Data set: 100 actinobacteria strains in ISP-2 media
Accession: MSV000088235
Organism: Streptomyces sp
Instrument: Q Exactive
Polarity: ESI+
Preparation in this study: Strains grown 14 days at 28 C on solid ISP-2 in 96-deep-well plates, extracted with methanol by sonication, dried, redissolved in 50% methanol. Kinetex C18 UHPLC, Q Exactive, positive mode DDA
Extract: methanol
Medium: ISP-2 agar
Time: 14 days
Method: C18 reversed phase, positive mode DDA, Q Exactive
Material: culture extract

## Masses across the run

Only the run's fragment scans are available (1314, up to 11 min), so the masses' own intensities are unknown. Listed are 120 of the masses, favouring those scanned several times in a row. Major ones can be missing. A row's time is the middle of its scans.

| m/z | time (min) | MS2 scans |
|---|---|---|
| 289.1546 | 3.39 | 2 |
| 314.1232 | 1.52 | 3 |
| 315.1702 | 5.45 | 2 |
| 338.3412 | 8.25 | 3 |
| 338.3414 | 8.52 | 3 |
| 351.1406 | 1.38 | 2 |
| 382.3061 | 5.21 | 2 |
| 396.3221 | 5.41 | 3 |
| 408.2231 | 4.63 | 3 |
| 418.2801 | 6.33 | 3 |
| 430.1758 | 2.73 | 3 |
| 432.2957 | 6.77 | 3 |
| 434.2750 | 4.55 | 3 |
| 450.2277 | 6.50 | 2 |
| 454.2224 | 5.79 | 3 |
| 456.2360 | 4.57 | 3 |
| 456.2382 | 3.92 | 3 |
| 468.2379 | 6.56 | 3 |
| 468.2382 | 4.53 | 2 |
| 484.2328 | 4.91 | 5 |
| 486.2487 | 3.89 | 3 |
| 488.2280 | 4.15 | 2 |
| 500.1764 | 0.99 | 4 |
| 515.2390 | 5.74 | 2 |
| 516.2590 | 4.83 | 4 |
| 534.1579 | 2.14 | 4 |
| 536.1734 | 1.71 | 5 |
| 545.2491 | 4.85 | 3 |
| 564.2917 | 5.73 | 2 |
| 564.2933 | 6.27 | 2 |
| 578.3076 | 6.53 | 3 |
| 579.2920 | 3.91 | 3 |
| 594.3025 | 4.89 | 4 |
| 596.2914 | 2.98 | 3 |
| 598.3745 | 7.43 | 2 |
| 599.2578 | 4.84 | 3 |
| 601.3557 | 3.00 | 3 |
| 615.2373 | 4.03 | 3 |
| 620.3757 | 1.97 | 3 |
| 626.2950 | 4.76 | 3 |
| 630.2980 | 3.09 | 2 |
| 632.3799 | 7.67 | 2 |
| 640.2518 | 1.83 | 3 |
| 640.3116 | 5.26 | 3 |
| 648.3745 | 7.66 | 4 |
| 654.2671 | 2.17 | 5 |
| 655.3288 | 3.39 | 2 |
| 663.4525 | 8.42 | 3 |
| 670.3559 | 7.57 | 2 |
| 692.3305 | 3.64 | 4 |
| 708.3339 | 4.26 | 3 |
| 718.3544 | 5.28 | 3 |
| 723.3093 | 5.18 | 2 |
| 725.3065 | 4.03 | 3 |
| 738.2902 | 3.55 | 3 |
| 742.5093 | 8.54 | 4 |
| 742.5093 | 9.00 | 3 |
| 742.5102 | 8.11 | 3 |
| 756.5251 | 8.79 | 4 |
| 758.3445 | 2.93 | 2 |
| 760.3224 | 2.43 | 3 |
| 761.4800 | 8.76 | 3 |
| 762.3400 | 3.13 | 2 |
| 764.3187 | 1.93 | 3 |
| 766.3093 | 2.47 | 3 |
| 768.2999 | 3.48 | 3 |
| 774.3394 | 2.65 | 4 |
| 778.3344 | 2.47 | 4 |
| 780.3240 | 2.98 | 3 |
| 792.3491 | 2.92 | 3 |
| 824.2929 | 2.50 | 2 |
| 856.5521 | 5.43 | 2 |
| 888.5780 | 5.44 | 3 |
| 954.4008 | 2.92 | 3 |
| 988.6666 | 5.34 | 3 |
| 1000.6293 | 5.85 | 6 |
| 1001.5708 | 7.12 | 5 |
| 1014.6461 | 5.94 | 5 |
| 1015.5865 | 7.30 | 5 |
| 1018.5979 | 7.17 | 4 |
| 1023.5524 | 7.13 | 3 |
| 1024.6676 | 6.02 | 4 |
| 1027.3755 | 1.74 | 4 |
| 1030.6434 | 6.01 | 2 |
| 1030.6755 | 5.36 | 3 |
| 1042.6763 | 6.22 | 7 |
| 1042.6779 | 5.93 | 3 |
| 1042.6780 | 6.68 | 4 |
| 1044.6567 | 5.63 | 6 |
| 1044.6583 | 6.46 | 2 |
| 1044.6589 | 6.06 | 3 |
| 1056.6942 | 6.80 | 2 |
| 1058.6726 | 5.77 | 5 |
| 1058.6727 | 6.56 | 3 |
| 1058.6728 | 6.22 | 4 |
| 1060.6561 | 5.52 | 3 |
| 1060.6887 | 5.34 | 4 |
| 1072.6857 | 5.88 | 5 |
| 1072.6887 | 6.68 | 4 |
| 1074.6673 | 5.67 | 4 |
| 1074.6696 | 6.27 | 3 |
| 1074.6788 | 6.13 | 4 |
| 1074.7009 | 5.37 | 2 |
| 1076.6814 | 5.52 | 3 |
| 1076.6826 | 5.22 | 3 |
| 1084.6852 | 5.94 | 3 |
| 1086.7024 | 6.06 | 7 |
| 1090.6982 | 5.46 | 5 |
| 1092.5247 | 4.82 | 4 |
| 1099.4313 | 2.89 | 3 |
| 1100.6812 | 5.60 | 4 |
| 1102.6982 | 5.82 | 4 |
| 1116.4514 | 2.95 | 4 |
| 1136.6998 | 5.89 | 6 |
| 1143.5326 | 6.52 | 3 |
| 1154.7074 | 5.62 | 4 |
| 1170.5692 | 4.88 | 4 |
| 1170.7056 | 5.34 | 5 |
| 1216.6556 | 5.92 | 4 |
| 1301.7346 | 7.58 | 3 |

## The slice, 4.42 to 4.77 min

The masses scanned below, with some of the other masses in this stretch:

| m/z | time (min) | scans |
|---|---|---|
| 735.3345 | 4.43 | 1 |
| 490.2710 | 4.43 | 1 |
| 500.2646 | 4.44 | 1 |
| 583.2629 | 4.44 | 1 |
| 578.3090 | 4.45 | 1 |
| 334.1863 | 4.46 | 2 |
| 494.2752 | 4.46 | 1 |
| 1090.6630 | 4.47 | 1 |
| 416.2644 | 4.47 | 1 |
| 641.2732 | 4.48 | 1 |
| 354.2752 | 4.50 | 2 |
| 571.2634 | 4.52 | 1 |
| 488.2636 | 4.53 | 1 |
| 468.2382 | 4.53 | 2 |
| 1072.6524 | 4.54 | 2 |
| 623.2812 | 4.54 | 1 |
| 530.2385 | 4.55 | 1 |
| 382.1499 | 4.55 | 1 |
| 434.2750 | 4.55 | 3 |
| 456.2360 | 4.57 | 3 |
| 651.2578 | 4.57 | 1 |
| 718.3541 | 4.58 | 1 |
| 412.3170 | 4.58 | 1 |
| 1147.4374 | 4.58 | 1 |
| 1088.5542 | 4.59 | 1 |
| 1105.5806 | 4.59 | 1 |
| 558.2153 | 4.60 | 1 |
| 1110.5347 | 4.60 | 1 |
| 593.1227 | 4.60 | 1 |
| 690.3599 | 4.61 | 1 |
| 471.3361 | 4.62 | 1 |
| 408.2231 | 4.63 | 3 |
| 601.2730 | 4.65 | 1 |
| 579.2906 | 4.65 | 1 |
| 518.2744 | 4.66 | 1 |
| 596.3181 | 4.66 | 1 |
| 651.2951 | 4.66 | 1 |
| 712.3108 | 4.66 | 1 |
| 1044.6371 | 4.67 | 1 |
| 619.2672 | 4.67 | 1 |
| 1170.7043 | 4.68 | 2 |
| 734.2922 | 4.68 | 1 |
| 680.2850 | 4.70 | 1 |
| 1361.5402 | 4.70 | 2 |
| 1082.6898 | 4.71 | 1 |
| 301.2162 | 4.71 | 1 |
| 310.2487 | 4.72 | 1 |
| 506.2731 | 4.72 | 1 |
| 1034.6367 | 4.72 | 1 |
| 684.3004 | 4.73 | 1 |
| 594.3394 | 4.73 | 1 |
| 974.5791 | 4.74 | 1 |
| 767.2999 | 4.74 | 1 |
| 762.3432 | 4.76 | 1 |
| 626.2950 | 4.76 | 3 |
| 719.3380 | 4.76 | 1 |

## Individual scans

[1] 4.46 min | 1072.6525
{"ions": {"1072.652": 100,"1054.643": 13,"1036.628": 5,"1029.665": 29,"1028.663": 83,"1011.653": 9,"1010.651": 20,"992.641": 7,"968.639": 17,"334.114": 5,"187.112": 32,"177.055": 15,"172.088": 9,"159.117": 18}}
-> Losses from the precursor: H2O to 1054.643, CO2 to 1028.663. Low-mass fragments fit 159.117 C12H15+. No confident formula. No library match.

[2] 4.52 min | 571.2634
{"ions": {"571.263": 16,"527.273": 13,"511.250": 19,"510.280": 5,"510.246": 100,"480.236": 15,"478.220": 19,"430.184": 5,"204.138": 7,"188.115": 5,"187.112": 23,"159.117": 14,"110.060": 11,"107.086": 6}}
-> Level 3: related to the [M+Na]+ ion of Geldanamycin, COc1c(O)cc2c(O)c1C=C(C)CC(OC)C(O)C(C)C=C(C)C(OC(N)=O)C(OC)C=CC=C(C)C(=O)N2, with -C (-12.0000 Da). Likely C28H40N2O9, observed as [M+Na]+. The formula is firmer than the structure.
Annotated peaks:
  107.086 C8H11+
  159.117 C12H15+
  187.112 C13H15O+
  430.184 C21H29NNaO7+
  510.246 C27H37NNaO7+ loss of CH3NO2
  527.273 C27H40N2NaO7+ loss of CO2
  571.263 C28H40N2NaO9+ (precursor)

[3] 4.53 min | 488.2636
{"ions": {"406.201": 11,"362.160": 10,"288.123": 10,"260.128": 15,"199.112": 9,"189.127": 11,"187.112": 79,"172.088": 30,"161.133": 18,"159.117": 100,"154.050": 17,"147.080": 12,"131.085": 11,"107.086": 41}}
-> Best ion formula, uncertain: C27H38NO7+.
Annotated peaks:
  107.086 C8H11+
  131.085 C10H11+
  147.080 C10H11O+
  154.050 C7H8NO3+
  159.117 C12H15+
  161.133 C12H17+
  172.088 C12H12O+•
  187.112 C13H15O+
  189.127 C13H17O+
  199.112 C14H15O+
  260.128 C15H18NO3+
  288.123 C16H18NO4+
  362.160 C19H24NO6+
  406.201 C25H28NO4+

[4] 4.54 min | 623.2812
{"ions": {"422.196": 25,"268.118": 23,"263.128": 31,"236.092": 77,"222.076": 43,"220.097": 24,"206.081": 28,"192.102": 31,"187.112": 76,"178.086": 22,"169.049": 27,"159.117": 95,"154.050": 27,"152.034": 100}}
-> Low-mass fragments fit 159.117 C12H15+. Ranked ion formulas (unconfirmed): C30H43N2O12+, score 0.12. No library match.

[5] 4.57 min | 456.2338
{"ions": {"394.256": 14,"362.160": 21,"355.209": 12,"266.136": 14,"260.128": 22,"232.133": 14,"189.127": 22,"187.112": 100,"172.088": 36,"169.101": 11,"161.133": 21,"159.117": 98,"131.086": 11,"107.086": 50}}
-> Low-mass fragments fit 169.101 C13H13+, 161.133 C12H17+, 159.117 C12H15+, 131.086 C10H11+, 107.086 C8H11+. Ranked ion formulas (unconfirmed): C21H34N3O8+, score 0.21. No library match.

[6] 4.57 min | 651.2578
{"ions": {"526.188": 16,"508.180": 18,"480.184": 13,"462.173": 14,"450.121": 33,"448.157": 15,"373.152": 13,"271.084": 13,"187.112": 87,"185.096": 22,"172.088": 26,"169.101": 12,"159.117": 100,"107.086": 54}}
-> Best ion formula, uncertain: C31H43N2O11S+.
Annotated peaks:
  107.086 C8H11+
  159.117 C12H15+
  169.101 C13H13+
  172.088 C12H12O+•
  185.096 C13H13O+
  187.112 C13H15O+
  271.084 C9H19O7S+
  373.152 C14H29O9S+
  448.157 C23H28O7S+•
  450.121 C21H24NO8S+
  462.173 C24H30O7S+•
  480.184 C23H30NO10+
  526.188 C28H32NO7S+

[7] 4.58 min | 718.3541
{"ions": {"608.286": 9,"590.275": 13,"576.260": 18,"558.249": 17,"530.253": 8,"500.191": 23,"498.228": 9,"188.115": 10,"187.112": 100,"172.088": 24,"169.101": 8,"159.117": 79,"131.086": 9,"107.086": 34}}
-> Low-mass fragments fit 169.101 C13H13+, 159.117 C12H15+, 131.086 C10H11+, 107.086 C8H11+. No confident formula. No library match.

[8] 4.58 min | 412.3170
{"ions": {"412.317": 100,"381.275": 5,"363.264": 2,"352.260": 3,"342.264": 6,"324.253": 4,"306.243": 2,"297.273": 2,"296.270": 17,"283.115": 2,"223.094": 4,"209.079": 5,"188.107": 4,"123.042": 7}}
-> Losses from the precursor: CH5N to 381.275. No confident formula. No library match.

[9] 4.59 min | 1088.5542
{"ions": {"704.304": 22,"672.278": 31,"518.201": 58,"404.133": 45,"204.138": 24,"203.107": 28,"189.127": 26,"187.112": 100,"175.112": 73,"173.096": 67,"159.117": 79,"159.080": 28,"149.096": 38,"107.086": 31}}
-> Low-mass fragments fit 159.117 C12H15+, 149.096 C10H13O+, 107.086 C8H11+. No confident formula. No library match.

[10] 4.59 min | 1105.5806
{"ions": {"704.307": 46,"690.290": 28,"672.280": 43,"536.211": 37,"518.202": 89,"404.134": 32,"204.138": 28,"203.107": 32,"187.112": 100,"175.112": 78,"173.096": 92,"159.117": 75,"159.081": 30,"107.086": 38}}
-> Best ion formula, uncertain: C54H89O23+.
Annotated peaks:
  107.086 C8H11+
  159.081 C11H11O+
  159.117 C12H15+
  173.096 C12H13O+
  175.112 C12H15O+
  187.112 C13H15O+
  203.107 C13H15O2+
  672.280 C28H48O18+•
  704.307 C29H52O19+•
Chance of each structure for C54H88O23 [M+H]+:
  Songarosaponin D, CC1OC(OC2CCC3(C)C(CCC4(C)C3C=CC35OCC6(CCC(C)(C)CC63)C(O)CC45C)C2(C)CO)C(OC2OC(CO)C(O)C(O)C2O)C(OC2OC(CO)C(OC3OC(CO)C(O)C(O)C3O)C(O)C2O)C1O (10%)
  not listed (90%)

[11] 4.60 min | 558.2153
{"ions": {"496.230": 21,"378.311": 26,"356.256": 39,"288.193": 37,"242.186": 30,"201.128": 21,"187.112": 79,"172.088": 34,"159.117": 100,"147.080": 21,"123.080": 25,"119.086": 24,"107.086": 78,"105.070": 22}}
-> Low-mass fragments fit 159.117 C12H15+, 123.080 C8H11O+, 119.086 C9H11+, 107.086 C8H11+, 105.070 C8H9+. Ranked ion formulas (unconfirmed): C25H36NO13+, score 0.31. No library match.

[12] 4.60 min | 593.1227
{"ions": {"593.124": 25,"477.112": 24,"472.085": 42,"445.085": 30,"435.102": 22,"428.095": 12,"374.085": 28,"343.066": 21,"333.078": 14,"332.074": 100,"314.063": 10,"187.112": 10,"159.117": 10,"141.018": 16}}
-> Low-mass fragments fit 159.117 C12H15+. Ranked ion formulas (unconfirmed): C18H30N2O18P+, score 0.34; C25H25N2O15+, score 0.28; C23H26N2NaO15+, score 0.08. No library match.

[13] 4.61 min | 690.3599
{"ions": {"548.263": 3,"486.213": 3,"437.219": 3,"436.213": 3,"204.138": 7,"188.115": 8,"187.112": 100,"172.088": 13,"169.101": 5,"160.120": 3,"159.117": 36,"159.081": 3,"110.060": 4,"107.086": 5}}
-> Low-mass fragments fit 169.101 C13H13+, 159.117 C12H15+. No confident formula. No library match.

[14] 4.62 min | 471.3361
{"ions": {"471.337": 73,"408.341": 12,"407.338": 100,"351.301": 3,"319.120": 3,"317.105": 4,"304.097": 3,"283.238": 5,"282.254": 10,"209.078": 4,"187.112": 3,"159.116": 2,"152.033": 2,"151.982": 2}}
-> Ranked ion formulas (unconfirmed): C24H47N4O3S+, score 0.14. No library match.

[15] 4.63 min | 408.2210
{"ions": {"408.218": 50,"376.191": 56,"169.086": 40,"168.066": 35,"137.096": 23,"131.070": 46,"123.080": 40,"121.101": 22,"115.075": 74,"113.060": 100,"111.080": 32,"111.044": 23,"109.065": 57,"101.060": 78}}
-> Ranked ion formulas (unconfirmed): C22H34NO4S+, score 0.61; C18H34NO9+, score 0.08. The first would be C22H33NO4S as [M+H]+. If C22H34NO4S+: fragments: 169.086 C9H13O3+, 168.066 C8H10NO3+, 137.096 C9H13O+, 131.070 C6H11O3+, 123.080 C8H11O+, 121.101 C9H13+, 115.075 C6H11O2+, 113.060 C6H9O2+, 111.080 C7H11O+, 111.044 C6H7O2+, 109.065 C7H9O+, 101.060 C5H9O2+. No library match.

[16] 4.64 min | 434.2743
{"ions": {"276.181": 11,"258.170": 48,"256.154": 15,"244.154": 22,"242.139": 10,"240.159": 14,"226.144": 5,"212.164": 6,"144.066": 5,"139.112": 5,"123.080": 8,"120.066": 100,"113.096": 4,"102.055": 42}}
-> Ranked ion formulas (unconfirmed): C21H40NO8+, score 0.71. If C21H40NO8+: fragment formulas: 276.181 C13H26NO5+, 258.170 C13H24NO4+, 256.154 C13H22NO4+, 244.154 C12H22NO4+, 242.139 C12H20NO4+, 240.159 C13H22NO3+, 226.144 C12H20NO3+, 212.164 C12H22NO2+, 139.112 C9H15O+, 123.080 C8H11O+, 113.096 C7H13O+. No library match.

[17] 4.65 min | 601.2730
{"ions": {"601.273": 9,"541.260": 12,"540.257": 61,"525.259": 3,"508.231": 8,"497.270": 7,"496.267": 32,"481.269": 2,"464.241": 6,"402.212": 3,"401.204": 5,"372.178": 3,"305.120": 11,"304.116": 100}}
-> Likely formula C29H42N2O10 ([M+Na]+, ion C29H42N2NaO10+).
Annotated peaks:
  304.116 C14H19NNaO5+
  401.204 C20H30N2NaO5+
  496.267 C27H39NNaO6+
  540.257 C28H39NNaO8+ loss of CH3NO2
  601.273 C29H42N2NaO10+ (precursor)

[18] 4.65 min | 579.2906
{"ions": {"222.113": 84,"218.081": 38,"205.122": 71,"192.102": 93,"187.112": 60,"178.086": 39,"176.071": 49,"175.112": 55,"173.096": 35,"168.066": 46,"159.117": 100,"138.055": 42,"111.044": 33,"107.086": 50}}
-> Appears at about the same time as scan 17, and together they fit one molecule, C29H42N2O10, as [M+Na]+ there and [M+H]+ here. So this ion is probably C29H43N2O10+.
Annotated peaks:
  107.086 C8H11+
  111.044 C6H7O2+
  138.055 C7H8NO2+
  159.117 C12H15+
  168.066 C8H10NO3+
  173.096 C12H13O+
  175.112 C12H15O+
  176.071 C10H10NO2+
  178.086 C10H12NO2+
  187.112 C13H15O+
  192.102 C11H14NO2+
  205.122 C13H17O2+
  218.081 C12H12NO3+
  222.113 C12H16NO3+

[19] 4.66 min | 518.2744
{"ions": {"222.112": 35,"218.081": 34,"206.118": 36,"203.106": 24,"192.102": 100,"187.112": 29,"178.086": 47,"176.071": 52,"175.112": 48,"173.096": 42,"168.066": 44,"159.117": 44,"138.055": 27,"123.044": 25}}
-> Likely formula C28H39NO8 ([M+H]+, ion C28H40NO8+).
Annotated peaks:
  123.044 C7H7O2+
  138.055 C7H8NO2+
  159.117 C12H15+
  168.066 C8H10NO3+
  173.096 C12H13O+
  175.112 C12H15O+
  176.071 C10H10NO2+
  178.086 C10H12NO2+
  187.112 C13H15O+
  192.102 C11H14NO2+
  203.106 C13H15O2+
  206.118 C12H16NO2+
  218.081 C12H12NO3+
  222.112 C12H16NO3+

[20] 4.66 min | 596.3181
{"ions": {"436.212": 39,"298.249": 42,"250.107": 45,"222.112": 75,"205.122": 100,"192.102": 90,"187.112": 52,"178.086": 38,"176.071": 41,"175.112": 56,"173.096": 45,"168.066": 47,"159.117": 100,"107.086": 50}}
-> Elutes with scan 17, and the two masses fit one molecule, C29H42N2O10, as [M+Na]+ there and [M+NH4]+ here. That would make the ion C29H46N3O10+.
Annotated peaks:
  107.086 C8H11+
  159.117 C12H15+
  168.066 C8H10NO3+
  173.096 C12H13O+
  175.112 C12H15O+
  176.071 C10H10NO2+
  178.086 C10H12NO2+
  187.112 C13H15O+
  192.102 C11H14NO2+
  205.122 C13H17O2+
  222.112 C12H16NO3+
  250.107 C13H16NO4+
  298.249 C16H32N3O2+
  436.212 C26H30NO5+

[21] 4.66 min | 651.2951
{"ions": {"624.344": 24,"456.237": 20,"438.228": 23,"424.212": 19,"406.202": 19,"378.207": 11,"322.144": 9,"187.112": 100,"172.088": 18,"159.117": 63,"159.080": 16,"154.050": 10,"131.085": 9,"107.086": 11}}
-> Low-mass fragments fit 159.117 C12H15+, 131.085 C10H11+, 107.086 C8H11+. No confident formula. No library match.

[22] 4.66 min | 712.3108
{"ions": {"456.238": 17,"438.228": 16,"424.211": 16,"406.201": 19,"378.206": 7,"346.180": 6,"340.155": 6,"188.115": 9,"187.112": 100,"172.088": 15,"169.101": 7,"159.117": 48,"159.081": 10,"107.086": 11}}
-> Best ion formula, uncertain: C33H50N3O12S+.
Annotated peaks:
  107.086 C8H11+
  159.081 C11H11O+
  159.117 C12H15+
  169.101 C13H13+
  172.088 C12H12O+•
  187.112 C13H15O+

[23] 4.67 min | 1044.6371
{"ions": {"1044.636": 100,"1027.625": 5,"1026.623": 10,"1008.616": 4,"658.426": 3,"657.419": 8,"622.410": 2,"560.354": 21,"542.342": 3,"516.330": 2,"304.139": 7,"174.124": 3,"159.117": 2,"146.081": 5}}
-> Losses from the precursor: H2O to 1026.623, 2 H2O to 1008.616. Low-mass fragments fit 159.117 C12H15+, 146.081 C6H12NO3+. No confident formula. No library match.

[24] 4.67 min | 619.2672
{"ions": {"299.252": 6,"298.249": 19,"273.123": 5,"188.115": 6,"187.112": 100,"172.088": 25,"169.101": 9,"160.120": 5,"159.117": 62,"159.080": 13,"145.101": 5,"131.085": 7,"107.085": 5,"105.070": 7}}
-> Low-mass fragments fit 169.101 C13H13+, 159.117 C12H15+, 131.085 C10H11+, 105.070 C8H9+. No confident formula. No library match.

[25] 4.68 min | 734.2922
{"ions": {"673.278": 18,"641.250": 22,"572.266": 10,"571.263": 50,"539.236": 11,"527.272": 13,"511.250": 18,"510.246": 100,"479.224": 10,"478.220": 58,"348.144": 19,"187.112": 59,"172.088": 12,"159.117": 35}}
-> Likely formula C33H49N3O12S ([M+Na]+, ion C33H49N3NaO12S+). Class: Carboxylic acids and derivatives.
Annotated peaks:
  159.117 C12H15+
  172.088 C5H15N3NaS+
  187.112 C13H15O+
  673.278 C32H46N2NaO10S+ loss of CH3NO2

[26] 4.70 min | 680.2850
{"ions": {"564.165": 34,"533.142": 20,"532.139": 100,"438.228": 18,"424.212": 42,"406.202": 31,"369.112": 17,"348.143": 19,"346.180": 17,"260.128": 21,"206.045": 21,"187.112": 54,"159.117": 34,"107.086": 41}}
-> Low-mass fragments fit 159.117 C12H15+, 107.086 C8H11+. No confident formula. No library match.

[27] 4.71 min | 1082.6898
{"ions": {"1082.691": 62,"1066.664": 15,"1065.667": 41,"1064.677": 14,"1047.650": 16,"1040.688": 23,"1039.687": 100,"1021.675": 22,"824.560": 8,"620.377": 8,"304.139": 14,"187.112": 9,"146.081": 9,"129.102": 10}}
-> Losses from the precursor: NH3 to 1065.667, H2O to 1064.677, H2O + NH3 to 1047.650, HNCO to 1039.687. Low-mass fragments fit 146.081 C6H12NO3+, 129.102 C6H13N2O+. No confident formula. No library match.

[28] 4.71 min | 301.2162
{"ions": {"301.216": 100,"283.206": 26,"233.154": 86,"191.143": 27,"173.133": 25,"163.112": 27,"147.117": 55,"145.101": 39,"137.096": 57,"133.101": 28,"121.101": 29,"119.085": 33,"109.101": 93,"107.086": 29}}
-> Composition C20H29O2+; not identified further.
Annotated peaks:
  107.086 C8H11+
  109.101 C8H13+
  119.085 C9H11+
  121.101 C9H13+
  133.101 C10H13+
  137.096 C9H13O+
  145.101 C11H13+
  147.117 C11H15+
  163.112 C11H15O+
  173.133 C13H17+
  191.143 C13H19O+
  233.154 C15H21O2+ loss of C5H8
  283.206 C20H27O+ loss of H2O
  301.216 C20H29O2+ (precursor)

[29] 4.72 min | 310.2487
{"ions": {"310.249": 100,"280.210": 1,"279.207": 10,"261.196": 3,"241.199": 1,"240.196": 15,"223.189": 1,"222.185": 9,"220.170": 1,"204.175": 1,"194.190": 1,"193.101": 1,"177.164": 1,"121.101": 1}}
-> Best ion formula, uncertain: C17H32N3O2+.
Annotated peaks:
  121.101 C9H13+
  177.164 C13H21+
  194.190 C13H24N+
  204.175 C14H22N+
  220.170 C14H22NO+ loss of C3H10N2O
  222.185 C14H24NO+ loss of C3H8N2O
  240.196 C14H26NO2+ loss of C3H6N2
  261.196 C16H25N2O+
  279.207 C16H27N2O2+ loss of CH5N
  310.249 C17H32N3O2+ (precursor)

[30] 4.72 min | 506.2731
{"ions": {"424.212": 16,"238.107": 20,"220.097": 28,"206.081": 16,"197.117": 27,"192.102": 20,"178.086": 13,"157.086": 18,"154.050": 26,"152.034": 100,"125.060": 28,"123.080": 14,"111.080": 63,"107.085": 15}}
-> Low-mass fragments fit 157.086 C8H13O3+, 154.050 C7H8NO3+, 125.060 C7H9O2+, 123.080 C8H11O+, 111.080 C7H11O+, 107.085 C8H11+. Ranked ion formulas (unconfirmed): C27H40NO8+, score 0.31. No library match.

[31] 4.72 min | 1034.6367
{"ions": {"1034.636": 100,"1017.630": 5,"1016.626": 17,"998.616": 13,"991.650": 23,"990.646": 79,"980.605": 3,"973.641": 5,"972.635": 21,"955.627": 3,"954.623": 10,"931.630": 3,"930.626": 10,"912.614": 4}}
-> Losses from the precursor: H2O to 1016.626, 2 H2O to 998.616, CO2 to 990.646. No confident formula. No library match.

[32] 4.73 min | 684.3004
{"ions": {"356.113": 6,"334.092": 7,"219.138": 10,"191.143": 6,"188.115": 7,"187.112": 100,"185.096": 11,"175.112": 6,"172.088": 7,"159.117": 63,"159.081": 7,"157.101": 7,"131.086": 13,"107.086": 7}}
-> Low-mass fragments fit 159.117 C12H15+, 157.101 C12H13+, 131.086 C10H11+, 107.086 C8H11+. Ranked ion formulas (unconfirmed): C36H46NO12+, score 0.22. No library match.

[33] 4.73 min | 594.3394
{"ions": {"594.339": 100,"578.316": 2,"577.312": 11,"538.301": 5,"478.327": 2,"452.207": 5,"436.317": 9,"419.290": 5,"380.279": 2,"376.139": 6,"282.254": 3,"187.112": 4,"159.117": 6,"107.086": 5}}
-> Losses from the precursor: NH3 to 577.312. Ranked ion formulas (unconfirmed): C30H48N3O9+, score 0.61. If C30H48N3O9+: fragments: 577.312 C30H45N2O9+, 538.301 C28H44NO9+, 478.327 C26H44N3O5+, 436.317 C24H42N3O4+, 419.290 C24H39N2O4+, 380.279 C22H38NO4+, 376.139 C19H22NO7+, 282.254 C16H32N3O+, 187.112 C13H15O+, 159.117 C12H15+, 107.086 C8H11+. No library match.

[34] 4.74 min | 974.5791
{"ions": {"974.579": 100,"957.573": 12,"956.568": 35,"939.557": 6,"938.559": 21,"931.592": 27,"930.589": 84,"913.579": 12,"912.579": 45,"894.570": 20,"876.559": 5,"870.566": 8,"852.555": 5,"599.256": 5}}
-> Losses from the precursor: H2O to 956.568, 2 H2O to 938.559, CO2 to 930.589. No confident formula. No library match.

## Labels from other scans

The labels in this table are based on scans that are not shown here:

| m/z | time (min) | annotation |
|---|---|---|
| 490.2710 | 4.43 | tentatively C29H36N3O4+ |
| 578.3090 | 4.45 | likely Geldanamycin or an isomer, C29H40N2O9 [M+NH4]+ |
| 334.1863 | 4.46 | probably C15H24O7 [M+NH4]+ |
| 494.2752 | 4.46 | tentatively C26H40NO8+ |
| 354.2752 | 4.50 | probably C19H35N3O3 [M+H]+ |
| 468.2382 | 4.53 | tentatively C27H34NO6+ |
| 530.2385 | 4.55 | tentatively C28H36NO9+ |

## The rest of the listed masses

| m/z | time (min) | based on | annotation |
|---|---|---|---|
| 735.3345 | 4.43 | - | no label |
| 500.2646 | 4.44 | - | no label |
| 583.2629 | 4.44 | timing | probably [M+Na]+ of the molecule that gives 578.3090 (likely Geldanamycin or an isomer) |
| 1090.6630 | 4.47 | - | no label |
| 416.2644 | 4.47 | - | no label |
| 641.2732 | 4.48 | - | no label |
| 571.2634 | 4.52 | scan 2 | probably C28H40N2O9 [M+Na]+ |
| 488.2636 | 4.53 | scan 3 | tentatively C27H38NO7+ |
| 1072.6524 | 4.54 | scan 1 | no label |
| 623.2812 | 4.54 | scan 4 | no label |
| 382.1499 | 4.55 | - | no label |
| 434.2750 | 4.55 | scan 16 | no label |
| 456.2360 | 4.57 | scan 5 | no label |
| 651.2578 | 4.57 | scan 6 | tentatively C31H43N2O11S+ |
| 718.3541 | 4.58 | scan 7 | no label |
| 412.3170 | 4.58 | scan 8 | no label |
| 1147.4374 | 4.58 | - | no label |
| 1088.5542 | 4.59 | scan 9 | no label |
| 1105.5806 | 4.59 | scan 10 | tentatively C54H89O23+ |
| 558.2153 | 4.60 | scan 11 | no label |
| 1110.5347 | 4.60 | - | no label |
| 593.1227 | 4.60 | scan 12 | no label |
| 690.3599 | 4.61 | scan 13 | no label |
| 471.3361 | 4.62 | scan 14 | no label |
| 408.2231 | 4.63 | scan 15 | no label |
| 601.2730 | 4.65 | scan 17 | probably C29H42N2O10 [M+Na]+ |
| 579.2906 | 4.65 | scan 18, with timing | probably [M+H]+ of the molecule that gives 601.2730 (C29H42N2O10) |
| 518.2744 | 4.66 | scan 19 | probably C28H39NO8 [M+H]+ |
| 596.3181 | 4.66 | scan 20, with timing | probably [M+NH4]+ of the molecule that gives 601.2730 (C29H42N2O10) |
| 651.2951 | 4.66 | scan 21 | no label |
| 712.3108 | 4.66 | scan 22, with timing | probably [M+H]+ of the molecule that gives 734.2922 (C33H49N3O12S) |
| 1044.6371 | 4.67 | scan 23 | no label |
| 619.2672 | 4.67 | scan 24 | no label |
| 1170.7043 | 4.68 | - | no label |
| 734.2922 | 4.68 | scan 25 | probably C33H49N3O12S [M+Na]+ |
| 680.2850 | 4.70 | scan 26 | no label |
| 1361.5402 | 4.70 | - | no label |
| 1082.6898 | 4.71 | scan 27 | no label |
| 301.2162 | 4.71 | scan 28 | C20H29O2+ |
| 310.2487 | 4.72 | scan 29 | tentatively C17H32N3O2+ |
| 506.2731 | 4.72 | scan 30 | no label |
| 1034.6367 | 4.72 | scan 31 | no label |
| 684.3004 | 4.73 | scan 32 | no label |
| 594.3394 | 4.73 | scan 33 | no label |
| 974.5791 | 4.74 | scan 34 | no label |
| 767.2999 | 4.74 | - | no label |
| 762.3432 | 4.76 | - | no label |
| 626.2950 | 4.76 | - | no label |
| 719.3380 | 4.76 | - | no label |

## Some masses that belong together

- At 4.45 min, 2 masses probably come from one molecule, likely Geldanamycin or an isomer (C29H40N2O9): 578.3090 [M+NH4]+ and 583.2629 [M+Na]+.
- At 4.65 min, 3 masses probably come from one molecule, C29H42N2O10: 601.2730 [M+Na]+, 579.2906 [M+H]+ and 596.3181 [M+NH4]+.
- At 4.68 min, 2 masses probably come from one molecule, C33H49N3O12S: 734.2922 [M+Na]+ and 712.3108 [M+H]+.